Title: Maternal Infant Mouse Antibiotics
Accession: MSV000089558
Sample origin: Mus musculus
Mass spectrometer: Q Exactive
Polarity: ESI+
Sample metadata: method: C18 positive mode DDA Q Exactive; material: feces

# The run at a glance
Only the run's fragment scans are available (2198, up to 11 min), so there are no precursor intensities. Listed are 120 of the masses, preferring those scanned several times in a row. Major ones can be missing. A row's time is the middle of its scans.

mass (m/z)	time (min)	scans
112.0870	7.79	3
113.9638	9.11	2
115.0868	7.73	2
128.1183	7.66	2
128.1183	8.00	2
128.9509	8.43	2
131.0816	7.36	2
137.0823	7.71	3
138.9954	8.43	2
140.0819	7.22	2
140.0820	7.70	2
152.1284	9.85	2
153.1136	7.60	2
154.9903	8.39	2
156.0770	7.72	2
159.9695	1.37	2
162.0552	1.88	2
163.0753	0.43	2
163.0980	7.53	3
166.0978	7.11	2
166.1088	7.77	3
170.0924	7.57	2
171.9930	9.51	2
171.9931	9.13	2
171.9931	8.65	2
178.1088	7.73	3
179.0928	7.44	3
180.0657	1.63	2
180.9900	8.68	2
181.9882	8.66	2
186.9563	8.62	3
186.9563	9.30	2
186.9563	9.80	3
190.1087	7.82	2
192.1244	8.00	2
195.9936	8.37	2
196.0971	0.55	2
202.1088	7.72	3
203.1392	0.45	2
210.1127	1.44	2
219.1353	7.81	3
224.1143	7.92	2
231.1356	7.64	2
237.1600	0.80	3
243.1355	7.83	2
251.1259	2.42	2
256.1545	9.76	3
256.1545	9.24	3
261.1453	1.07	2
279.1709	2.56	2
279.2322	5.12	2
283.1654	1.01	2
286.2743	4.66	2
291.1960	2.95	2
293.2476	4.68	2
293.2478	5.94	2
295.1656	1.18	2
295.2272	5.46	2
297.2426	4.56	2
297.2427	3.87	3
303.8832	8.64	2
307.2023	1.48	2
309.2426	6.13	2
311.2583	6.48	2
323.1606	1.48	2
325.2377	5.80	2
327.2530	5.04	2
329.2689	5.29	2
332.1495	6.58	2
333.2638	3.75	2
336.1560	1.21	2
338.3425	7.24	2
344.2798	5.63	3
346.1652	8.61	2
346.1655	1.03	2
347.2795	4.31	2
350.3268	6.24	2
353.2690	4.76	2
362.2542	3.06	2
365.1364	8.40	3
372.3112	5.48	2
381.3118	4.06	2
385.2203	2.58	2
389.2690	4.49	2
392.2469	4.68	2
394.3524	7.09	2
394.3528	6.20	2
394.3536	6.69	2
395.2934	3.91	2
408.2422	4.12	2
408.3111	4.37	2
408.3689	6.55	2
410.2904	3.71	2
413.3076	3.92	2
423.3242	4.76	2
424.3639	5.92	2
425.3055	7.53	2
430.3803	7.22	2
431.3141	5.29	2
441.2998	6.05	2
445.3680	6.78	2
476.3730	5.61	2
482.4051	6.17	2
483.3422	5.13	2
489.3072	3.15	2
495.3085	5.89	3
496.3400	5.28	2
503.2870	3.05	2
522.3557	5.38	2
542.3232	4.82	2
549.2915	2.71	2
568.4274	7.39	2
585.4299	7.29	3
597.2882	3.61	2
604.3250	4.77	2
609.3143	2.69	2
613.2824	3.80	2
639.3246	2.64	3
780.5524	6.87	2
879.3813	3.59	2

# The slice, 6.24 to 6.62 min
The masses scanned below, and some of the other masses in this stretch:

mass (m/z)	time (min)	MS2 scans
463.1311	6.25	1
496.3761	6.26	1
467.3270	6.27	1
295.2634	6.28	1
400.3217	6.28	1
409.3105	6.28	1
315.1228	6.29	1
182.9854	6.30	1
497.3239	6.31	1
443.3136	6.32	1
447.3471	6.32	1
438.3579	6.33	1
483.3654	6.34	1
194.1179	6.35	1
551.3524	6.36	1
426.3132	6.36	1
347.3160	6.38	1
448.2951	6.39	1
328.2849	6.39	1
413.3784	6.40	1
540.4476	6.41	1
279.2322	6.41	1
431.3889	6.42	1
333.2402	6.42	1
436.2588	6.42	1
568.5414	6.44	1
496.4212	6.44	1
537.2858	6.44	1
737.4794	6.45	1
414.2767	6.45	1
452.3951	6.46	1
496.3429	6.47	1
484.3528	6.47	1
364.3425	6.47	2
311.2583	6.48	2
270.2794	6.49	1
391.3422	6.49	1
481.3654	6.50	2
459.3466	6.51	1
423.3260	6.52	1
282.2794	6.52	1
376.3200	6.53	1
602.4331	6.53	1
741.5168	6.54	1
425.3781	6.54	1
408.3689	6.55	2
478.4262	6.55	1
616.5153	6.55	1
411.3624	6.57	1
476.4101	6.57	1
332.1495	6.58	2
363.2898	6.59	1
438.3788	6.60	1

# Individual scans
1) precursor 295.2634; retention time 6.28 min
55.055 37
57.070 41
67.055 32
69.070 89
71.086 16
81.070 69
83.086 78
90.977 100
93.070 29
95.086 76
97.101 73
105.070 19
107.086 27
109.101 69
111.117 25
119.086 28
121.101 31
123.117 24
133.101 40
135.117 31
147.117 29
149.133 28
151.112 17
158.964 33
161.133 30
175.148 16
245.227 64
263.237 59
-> The ion is C19H35O2+.
Annotated peaks:
- 55.055: C4H7+
- 57.070: C4H9+
- 67.055: C5H7+
- 69.070: C5H9+
- 71.086: C5H11+
- 81.070: C6H9+
- 83.086: C6H11+
- 93.070: C7H9+
- 95.086: C7H11+
- 97.101: C7H13+
- 105.070: C8H9+
- 107.086: C8H11+
- 109.101: C8H13+
- 111.117: C8H15+
- 119.086: C9H11+
- 123.117: C9H15+
- 133.101: C10H13+
- 135.117: C10H15+
- 147.117: C11H15+
- 149.133: C11H17+
- 151.112: C10H15O+
- 161.133: C12H17+
- 245.227: C18H29+
- 263.237: C18H31O+

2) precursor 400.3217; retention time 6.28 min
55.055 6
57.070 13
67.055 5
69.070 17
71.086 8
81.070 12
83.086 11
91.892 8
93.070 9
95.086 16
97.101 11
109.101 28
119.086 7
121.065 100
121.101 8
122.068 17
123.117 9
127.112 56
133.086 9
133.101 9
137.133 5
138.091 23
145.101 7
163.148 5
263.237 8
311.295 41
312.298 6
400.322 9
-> The ion is C26H42NO2+.
Annotated peaks:
- 55.055: C4H7+
- 57.070: C4H9+
- 67.055: C5H7+
- 69.070: C5H9+
- 71.086: C5H11+
- 81.070: C6H9+
- 83.086: C6H11+
- 93.070: C7H9+
- 95.086: C7H11+
- 97.101: C7H13+
- 109.101: C8H13+
- 119.086: C9H11+
- 121.065: C8H9O+
- 123.117: C9H15+
- 127.112: C8H15O+
- 133.101: C10H13+
- 137.133: C10H17+
- 138.091: C8H12NO+
- 145.101: C11H13+
- 163.148: C12H19+
- 263.237: C18H31O+
- 311.295: C20H39O2+
- 400.322: C26H42NO2+ precursor

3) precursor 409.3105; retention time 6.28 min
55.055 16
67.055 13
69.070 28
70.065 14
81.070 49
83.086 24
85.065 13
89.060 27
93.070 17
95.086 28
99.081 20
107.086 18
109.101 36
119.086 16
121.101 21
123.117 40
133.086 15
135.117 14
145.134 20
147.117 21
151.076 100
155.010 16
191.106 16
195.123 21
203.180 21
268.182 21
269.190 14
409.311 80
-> By mass alone: 151.076 C9H11O2+, 147.117 C11H15+, 145.134 C7H17N2O+, 135.117 C10H15+, 133.086 C6H13O3+, 123.117 C9H15+, 119.086 C9H11+, 109.101 C8H13+, 107.086 C8H11+, 99.081 C6H11O+, 95.086 C7H11+, 93.070 C7H9+, 89.060 C4H9O2+, 85.065 C5H9O+, 83.086 C6H11+, 81.070 C6H9+, 70.065 C4H8N+, 69.070 C5H9+, 67.055 C5H7+, 55.055 C4H7+.

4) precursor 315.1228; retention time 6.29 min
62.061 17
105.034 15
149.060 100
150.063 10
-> [M+H]+ of C18H18O5, probably Diethylene glycol dibenzoate, O=C(OCCOCCOC(=O)c1ccccc1)c1ccccc1.
Chance of each structure for C18H18O5 [M+H]+:
- 0.84 Diethylene glycol dibenzoate, O=C(OCCOCCOC(=O)c1ccccc1)c1ccccc1
- 0.16 something else
Annotated peaks:
- 105.034: C7H5O+ benzoyl
- 149.060: C9H9O2+ (*CCOC(=O)c1ccccc1)

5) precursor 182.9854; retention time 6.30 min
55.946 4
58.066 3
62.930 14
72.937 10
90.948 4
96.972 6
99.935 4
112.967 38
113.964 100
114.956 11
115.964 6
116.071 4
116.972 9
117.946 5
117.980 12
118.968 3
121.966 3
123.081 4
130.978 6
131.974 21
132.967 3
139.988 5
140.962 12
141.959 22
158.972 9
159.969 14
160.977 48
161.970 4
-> Reads as inorganic or metal-containing ion.

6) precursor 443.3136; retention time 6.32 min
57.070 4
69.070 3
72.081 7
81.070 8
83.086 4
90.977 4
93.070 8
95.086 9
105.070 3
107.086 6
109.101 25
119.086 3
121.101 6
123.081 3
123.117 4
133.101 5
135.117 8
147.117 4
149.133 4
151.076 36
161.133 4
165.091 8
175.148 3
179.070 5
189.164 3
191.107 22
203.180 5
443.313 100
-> By mass alone: 165.091 C10H13O2+, 161.133 C12H17+, 151.076 C9H11O2+, 149.133 C11H17+, 147.117 C11H15+, 135.117 C10H15+, 133.101 C10H13+, 123.117 C9H15+, 123.081 C8H11O+, 119.086 C9H11+, 109.101 C8H13+, 107.086 C8H11+, 105.070 C8H9+, 95.086 C7H11+, 93.070 C7H9+, 83.086 C6H11+, 81.070 C6H9+, 72.081 C4H10N+, 69.070 C5H9+, 57.070 C4H9+.

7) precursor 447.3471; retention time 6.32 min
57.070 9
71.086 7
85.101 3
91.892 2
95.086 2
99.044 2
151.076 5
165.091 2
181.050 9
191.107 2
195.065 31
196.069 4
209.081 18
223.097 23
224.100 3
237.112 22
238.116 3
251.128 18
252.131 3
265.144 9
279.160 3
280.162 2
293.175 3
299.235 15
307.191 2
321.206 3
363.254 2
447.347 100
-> The ion is C28H47O4+. A better scan would help confirm this.
Annotated peaks:
- 57.070: C4H9+
- 71.086: C5H11+
- 85.101: C6H13+
- 95.086: C7H11+
- 99.044: C5H7O2+
- 151.076: C9H11O2+
- 165.091: C10H13O2+
- 181.050: C9H9O4+
- 191.107: C12H15O2+
- 195.065: C10H11O4+
- 209.081: C11H13O4+
- 223.097: C12H15O4+
- 237.112: C13H17O4+
- 251.128: C14H19O4+
- 265.144: C15H21O4+
- 279.160: C16H23O4+
- 293.175: C17H25O4+
- 307.191: C18H27O4+
- 321.206: C19H29O4+
- 363.254: C22H35O4+
- 447.347: C28H47O4+ precursor

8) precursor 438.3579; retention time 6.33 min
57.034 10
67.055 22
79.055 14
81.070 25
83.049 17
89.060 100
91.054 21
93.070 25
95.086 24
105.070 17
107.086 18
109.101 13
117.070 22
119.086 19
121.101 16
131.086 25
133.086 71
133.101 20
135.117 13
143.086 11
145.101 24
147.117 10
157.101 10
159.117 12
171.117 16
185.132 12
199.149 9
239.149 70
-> Likely formula C26H44O4 ([M+NH4]+, ion C26H48NO4+). A better scan would help confirm this.
Annotated peaks:
- 57.034: C3H5O+
- 67.055: C5H7+
- 79.055: C6H7+
- 81.070: C6H9+
- 83.049: C5H7O+
- 91.054: C7H7+
- 93.070: C7H9+
- 95.086: C7H11+
- 105.070: C8H9+
- 107.086: C8H11+
- 109.101: C8H13+
- 117.070: C9H9+
- 119.086: C9H11+
- 131.086: C10H11+
- 133.101: C10H13+
- 135.117: C10H15+
- 143.086: C11H11+
- 145.101: C11H13+
- 147.117: C11H15+
- 157.101: C12H13+
- 159.117: C12H15+
- 171.117: C13H15+
- 185.132: C14H17+
- 199.149: C15H19+

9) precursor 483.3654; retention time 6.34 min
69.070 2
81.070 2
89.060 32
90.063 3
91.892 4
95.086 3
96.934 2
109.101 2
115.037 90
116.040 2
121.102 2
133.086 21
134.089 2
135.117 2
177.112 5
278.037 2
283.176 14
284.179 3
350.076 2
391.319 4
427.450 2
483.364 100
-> Likely formula C26H52O6 ([M+Na]+, ion C26H52NaO6+).
Annotated peaks:
- 115.037: C3H8NaO3+
- 391.319: C23H44NaO3+
- 483.364: C26H52NaO6+ precursor

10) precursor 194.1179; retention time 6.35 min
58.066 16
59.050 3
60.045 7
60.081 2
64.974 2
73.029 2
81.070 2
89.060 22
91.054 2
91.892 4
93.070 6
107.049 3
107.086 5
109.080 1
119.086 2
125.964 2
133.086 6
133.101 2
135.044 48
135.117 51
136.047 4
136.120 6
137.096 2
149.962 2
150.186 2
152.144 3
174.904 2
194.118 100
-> Best ion formula, uncertain: C11H16NO2+.
Annotated peaks:
- 58.066: C3H8N+
- 59.050: C3H7O+
- 60.045: C2H6NO+
- 73.029: C3H5O2+
- 91.054: C7H7+
- 93.070: C7H9+
- 107.049: C7H7O+
- 107.086: C8H11+
- 133.101: C10H13+
- 135.044: C8H7O2+
- 135.117: C10H15+
- 137.096: C9H13O+
- 194.118: C11H16NO2+ precursor

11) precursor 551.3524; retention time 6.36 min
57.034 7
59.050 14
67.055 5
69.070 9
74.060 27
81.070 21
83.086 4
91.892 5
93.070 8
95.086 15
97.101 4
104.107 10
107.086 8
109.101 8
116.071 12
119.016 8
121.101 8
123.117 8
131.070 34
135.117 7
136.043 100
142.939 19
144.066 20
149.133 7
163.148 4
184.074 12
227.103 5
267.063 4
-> By mass alone: 149.133 C11H17+, 144.066 C6H10NO3+, 135.117 C10H15+, 131.070 C6H11O3+, 123.117 C9H15+, 116.071 C5H10NO2+, 109.101 C8H13+, 107.086 C8H11+, 104.107 C5H14NO+, 95.086 C7H11+, 93.070 C7H9+, 81.070 C6H9+, 74.060 C3H8NO+, 69.070 C5H9+, 59.050 C3H7O+, 57.034 C3H5O+. Formula candidates: C30H51N2O5S+ 0.24.

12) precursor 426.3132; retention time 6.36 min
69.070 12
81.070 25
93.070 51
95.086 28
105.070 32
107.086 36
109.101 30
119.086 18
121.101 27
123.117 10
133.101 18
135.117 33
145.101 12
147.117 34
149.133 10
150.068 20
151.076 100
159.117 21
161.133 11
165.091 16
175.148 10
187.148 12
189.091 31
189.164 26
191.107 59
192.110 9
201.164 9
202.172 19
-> By mass alone: 165.091 C10H13O2+, 161.133 C12H17+, 159.117 C12H15+, 151.076 C9H11O2+, 149.133 C11H17+, 147.117 C11H15+, 145.101 C11H13+, 135.117 C10H15+, 133.101 C10H13+, 123.117 C9H15+, 119.086 C9H11+, 109.101 C8H13+, 107.086 C8H11+, 105.070 C8H9+, 95.086 C7H11+, 93.070 C7H9+, 81.070 C6H9+, 69.070 C5H9+. Formula candidates: C24H45NO3P+ 0.17.

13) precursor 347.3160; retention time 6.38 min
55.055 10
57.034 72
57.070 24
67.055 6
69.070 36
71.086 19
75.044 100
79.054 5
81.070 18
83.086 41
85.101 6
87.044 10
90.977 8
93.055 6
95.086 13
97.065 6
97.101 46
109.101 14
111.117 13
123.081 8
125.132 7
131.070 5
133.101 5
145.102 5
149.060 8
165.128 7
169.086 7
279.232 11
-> Likely formula C20H42O4 ([M+H]+, ion C20H43O4+).
Chance of each structure for C20H42O4 [M+H]+:
- 0.05 3-(2-hydroxyheptadecoxy)propane-1,2-diol, CCCCCCCCCCCCCCCC(O)COCC(O)CO
- 0.05 1-O-(2R-methoxy-hexadecyl)-glycerol, CCCCCCCCCCCCCCC(COCC(O)CO)OC
- 0.90 something else
Annotated peaks:
- 55.055: C4H7+
- 57.034: C3H5O+
- 57.070: C4H9+
- 67.055: C5H7+
- 69.070: C5H9+
- 71.086: C5H11+
- 75.044: C3H7O2+
- 79.054: C6H7+
- 81.070: C6H9+
- 83.086: C6H11+
- 85.101: C6H13+
- 87.044: C4H7O2+
- 93.055: C3H9O3+
- 95.086: C7H11+
- 97.065: C6H9O+
- 97.101: C7H13+
- 109.101: C8H13+
- 111.117: C8H15+
- 123.081: C8H11O+
- 125.132: C9H17+
- 131.070: C6H11O3+
- 133.101: C10H13+
- 165.128: C11H17O+

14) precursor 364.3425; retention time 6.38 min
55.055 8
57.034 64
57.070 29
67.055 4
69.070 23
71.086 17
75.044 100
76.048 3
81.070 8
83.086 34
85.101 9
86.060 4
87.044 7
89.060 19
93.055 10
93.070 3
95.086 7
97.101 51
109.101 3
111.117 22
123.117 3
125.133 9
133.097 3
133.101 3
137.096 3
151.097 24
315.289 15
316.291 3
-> [M+NH4]+ of C20H42O4; a weak lead is 1-O-(2R-methoxy-hexadecyl)-glycerol, CCCCCCCCCCCCCCC(COCC(O)CO)OC or something close to it.
Annotated peaks:
- 55.055: C4H7+
- 57.034: C3H5O+
- 57.070: C4H9+
- 67.055: C5H7+
- 69.070: C5H9+
- 71.086: C5H11+
- 75.044: C3H7O2+
- 81.070: C6H9+
- 83.086: C6H11+
- 85.101: C6H13+
- 87.044: C4H7O2+
- 93.055: C3H9O3+
- 95.086: C7H11+
- 97.101: C7H13+
- 111.117: C8H15+
- 125.133: C9H17+
- 151.097: C6H15O4+
- 315.289: C19H39O3+

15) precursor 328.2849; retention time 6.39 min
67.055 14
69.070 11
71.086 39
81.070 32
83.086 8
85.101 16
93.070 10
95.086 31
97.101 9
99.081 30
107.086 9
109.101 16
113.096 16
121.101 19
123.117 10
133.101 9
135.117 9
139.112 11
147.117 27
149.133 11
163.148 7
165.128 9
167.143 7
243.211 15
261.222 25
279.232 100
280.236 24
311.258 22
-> The ion is C19H38NO3+.
Annotated peaks:
- 67.055: C5H7+
- 69.070: C5H9+
- 71.086: C5H11+
- 81.070: C6H9+
- 83.086: C6H11+
- 85.101: C6H13+
- 93.070: C7H9+
- 95.086: C7H11+
- 97.101: C7H13+
- 99.081: C6H11O+
- 107.086: C8H11+
- 109.101: C8H13+
- 113.096: C7H13O+
- 123.117: C9H15+
- 133.101: C10H13+
- 135.117: C10H15+
- 139.112: C9H15O+
- 147.117: C11H15+
- 149.133: C11H17+
- 163.148: C12H19+
- 165.128: C11H17O+
- 167.143: C11H19O+
- 243.211: C18H27+
- 261.222: C18H29O+
- 279.232: C18H31O2+
- 311.258: C19H35O3+

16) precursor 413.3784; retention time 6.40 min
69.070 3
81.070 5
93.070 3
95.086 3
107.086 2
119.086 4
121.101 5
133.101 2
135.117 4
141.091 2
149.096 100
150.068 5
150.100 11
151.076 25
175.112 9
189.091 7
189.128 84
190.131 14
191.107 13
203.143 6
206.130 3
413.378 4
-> [M+H-H2O]+ of C29H50O2; a weak lead is alpha-Tocopherol, Cc1c(C)c2c(c(C)c1O)CCC(C)(CCCC(C)CCCC(C)CCCC(C)C)O2 or something close to it. Class: Prenol lipids.
Annotated peaks:
- 81.070: C6H9+
- 119.086: C9H11+
- 149.096: C10H13O+
- 175.112: C12H15O+
- 189.128: C13H17O+
- 203.143: C14H19O+
- 413.378: C29H49O+ precursor

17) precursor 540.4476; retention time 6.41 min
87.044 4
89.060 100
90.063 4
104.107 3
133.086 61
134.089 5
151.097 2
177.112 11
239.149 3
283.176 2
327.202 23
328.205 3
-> [M+NH4]+ of C28H58O8; a weak lead is CCCCCCCCCCCCCCOCCOCCOCCOCCOCCOCCOCCO or something close to it. Class: Organooxygen compounds.
Annotated peaks:
- 327.202: C14H31O8+

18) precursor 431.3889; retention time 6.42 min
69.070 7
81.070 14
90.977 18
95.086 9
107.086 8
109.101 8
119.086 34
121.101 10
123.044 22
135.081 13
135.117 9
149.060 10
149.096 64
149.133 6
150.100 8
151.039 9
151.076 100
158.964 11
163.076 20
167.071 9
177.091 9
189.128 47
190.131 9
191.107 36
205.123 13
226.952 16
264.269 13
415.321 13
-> Appears at about the same time as scan 16, and the two masses fit one molecule, C29H50O2, as [M+H-H2O]+ there and [M+H]+ here. [M+H]+ of C29H50O2; a weak lead is alpha-Tocopherol, Cc1c(C)c2c(c(C)c1O)CCC(C)(CCCC(C)CCCC(C)CCCC(C)C)O2 or something close to it.
Chance of each structure for C29H50O2 [M+H]+:
- 0.25 alpha-Tocopherol, Cc1c(C)c2c(c(C)c1O)CCC(C)(CCCC(C)CCCC(C)CCCC(C)C)O2
- 0.04 Cc1c(C)c2c(c(C)c1O)C(C)C(C)(CCCC(C)CCCC(C)CCCC(C)C)O2 (in silico)
- 0.04 C=C(c1c(C)c(O)c(C)c(C)c1O)C(C)CCCC(C)CCCC(C)CCCC(C)C
- 0.67 something else
Annotated peaks:
- 69.070: C5H9+
- 81.070: C6H9+
- 95.086: C7H11+
- 107.086: C8H11+
- 109.101: C8H13+
- 119.086: C9H11+
- 123.044: C7H7O2+
- 135.081: C9H11O+
- 135.117: C10H15+
- 149.060: C9H9O2+
- 149.096: C10H13O+
- 149.133: C11H17+
- 151.076: C9H11O2+
- 163.076: C10H11O2+
- 177.091: C11H13O2+
- 189.128: C13H17O+
- 191.107: C12H15O2+
- 205.123: C13H17O2+

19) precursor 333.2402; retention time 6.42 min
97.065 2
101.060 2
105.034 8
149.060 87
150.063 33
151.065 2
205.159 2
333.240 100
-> The ion is C19H34NaO3+. This ion alone may not settle the call.

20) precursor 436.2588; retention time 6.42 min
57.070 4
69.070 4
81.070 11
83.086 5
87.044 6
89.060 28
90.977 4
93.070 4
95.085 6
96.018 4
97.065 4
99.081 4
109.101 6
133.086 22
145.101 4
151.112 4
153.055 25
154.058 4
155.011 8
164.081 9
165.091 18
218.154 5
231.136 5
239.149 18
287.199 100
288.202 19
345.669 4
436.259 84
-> By mass alone: 165.091 C10H13O2+, 153.055 C8H9O3+, 133.086 C6H13O3+, 109.101 C8H13+, 95.085 C7H11+, 89.060 C4H9O2+, 87.044 C4H7O2+, 83.086 C6H11+, 81.070 C6H9+.

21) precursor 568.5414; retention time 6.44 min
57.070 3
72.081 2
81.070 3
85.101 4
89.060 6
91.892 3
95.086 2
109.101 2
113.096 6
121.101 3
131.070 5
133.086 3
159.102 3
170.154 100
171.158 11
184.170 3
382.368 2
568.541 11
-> By mass alone: 170.154 C10H20NO+, 131.070 C6H11O3+, 113.096 C7H13O+, 89.060 C4H9O2+. Formula candidates: C34H70N3O3+ 0.16.

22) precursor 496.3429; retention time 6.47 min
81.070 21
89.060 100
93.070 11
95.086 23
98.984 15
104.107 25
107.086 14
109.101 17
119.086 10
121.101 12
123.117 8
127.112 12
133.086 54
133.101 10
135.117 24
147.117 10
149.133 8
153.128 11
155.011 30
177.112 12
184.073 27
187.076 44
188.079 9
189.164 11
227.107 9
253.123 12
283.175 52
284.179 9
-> The ion is C31H46NO4+.
Annotated peaks:
- 81.070: C6H9+
- 93.070: C7H9+
- 95.086: C7H11+
- 107.086: C8H11+
- 109.101: C8H13+
- 119.086: C9H11+
- 123.117: C9H15+
- 127.112: C8H15O+
- 133.101: C10H13+
- 135.117: C10H15+
- 147.117: C11H15+
- 149.133: C11H17+
- 153.128: C10H17O+
- 187.076: C12H11O2+
- 189.164: C14H21+
- 227.107: C15H15O2+
- 253.123: C17H17O2+

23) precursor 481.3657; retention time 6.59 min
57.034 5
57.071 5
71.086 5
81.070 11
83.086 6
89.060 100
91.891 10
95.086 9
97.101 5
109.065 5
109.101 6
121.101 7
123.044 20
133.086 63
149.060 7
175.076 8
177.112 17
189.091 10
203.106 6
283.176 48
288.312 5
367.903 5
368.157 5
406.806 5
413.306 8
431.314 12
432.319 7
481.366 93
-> Best ion formula, uncertain: C30H50NaO3+.
Chance of each structure for C30H50O3 [M+Na]+:
- 0.37 henicosyl 3-(4-hydroxyphenyl)prop-2-enoate, CCCCCCCCCCCCCCCCCCCCCOC(=O)C=Cc1ccc(O)cc1
- 0.09 CC(=O)Oc1cc(C)c2c(c1C)CCC(C)(CCCC(C)CCCC(C)CCCC(C)C)O2
- 0.54 something else
Annotated peaks:
- 57.034: C3H5O+
- 57.071: C4H9+
- 71.086: C5H11+
- 81.070: C6H9+
- 83.086: C6H11+
- 95.086: C7H11+
- 97.101: C7H13+
- 109.065: C7H9O+
- 109.101: C8H13+
- 123.044: C7H7O2+
- 149.060: C9H9O2+
- 175.076: C11H11O2+
- 189.091: C12H13O2+
- 203.106: C13H15O2+
- 481.366: C30H50NaO3+ precursor

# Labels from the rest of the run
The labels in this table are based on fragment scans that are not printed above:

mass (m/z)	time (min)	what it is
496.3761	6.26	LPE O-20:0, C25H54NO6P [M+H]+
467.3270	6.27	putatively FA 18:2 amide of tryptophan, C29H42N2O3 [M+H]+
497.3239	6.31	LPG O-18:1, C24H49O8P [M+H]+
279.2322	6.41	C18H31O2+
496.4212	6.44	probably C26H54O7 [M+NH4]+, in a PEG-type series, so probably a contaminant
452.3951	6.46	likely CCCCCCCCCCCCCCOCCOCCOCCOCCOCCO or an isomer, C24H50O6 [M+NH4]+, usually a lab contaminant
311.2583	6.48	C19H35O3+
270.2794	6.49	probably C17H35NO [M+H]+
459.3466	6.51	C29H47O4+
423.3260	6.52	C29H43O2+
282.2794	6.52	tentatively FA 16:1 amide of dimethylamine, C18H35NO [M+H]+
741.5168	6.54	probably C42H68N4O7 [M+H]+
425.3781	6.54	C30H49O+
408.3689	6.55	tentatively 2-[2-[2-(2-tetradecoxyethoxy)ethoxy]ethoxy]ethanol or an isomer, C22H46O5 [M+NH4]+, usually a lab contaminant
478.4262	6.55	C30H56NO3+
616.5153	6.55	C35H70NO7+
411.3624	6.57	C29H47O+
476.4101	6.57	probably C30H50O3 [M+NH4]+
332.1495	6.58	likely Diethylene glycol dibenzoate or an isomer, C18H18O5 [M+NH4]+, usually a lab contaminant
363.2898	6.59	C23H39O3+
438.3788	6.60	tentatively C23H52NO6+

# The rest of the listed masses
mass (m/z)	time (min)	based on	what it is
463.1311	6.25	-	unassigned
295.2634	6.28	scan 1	C19H35O2+
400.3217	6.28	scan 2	C26H42NO2+
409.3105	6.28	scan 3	unassigned
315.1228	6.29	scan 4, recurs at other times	likely Diethylene glycol dibenzoate, C18H18O5 [M+H]+, usually a lab contaminant (perhaps background, or a peak's tail)
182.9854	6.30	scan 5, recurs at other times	probably an inorganic or metal-containing ion (perhaps background, or a peak's tail)
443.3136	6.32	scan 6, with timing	probably [M+Na]+ of the molecule that gives 438.3579 (C26H44O4)
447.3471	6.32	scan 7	probably C28H47O4+
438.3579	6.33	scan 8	probably C26H44O4 [M+NH4]+
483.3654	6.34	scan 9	probably C26H52O6 [M+Na]+
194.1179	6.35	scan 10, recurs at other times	tentatively C11H16NO2+ (perhaps background, or a peak's tail)
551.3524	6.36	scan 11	unassigned
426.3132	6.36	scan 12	unassigned
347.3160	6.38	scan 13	probably C20H42O4 [M+H]+
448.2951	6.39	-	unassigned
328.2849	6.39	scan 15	C19H38NO3+
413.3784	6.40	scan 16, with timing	probably [M+H-H2O]+ of the molecule that gives 431.3889 (tentatively alpha-Tocopherol or an isomer)
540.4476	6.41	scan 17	tentatively CCCCCCCCCCCCCCOCCOCCOCCOCCOCCOCCOCCO or an isomer, C28H58O8 [M+NH4]+, usually a lab contaminant
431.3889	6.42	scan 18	tentatively alpha-Tocopherol or an isomer, C29H50O2 [M+H]+
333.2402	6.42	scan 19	probably C19H34NaO3+
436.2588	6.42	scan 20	unassigned
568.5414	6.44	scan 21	unassigned
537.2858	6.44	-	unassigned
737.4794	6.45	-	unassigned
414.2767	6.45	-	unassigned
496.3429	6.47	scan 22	C31H46NO4+
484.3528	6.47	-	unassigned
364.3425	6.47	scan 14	tentatively 1-O-(2R-methoxy-hexadecyl)-glycerol or an isomer, C20H42O4 [M+NH4]+, though it lies in a PEG-type series
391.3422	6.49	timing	probably [M+H]+ of the molecule that gives 408.3689 (C22H46O5), usually a lab contaminant
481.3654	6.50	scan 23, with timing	probably [M+Na]+ of the molecule that gives 476.4101 (C30H50O3)
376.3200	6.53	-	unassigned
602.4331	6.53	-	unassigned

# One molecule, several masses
- At 6.33 min, 2 masses probably come from one molecule, C26H44O4: 438.3579 [M+NH4]+ and 443.3136 [M+Na]+.
- At 6.42 min, 2 masses probably come from one molecule, tentatively alpha-Tocopherol or an isomer (C29H50O2): 431.3889 [M+H]+ and 413.3784 [M+H-H2O]+.
- At 6.55 min, 2 masses probably come from one molecule, tentatively 2-[2-[2-(2-tetradecoxyethoxy)ethoxy]ethoxy]ethanol or an isomer (C22H46O5), usually a lab contaminant: 408.3689 [M+NH4]+ and 391.3422 [M+H]+.
- At 6.57 min, 2 masses probably come from one molecule, C30H50O3: 476.4101 [M+NH4]+ and 481.3654 [M+Na]+.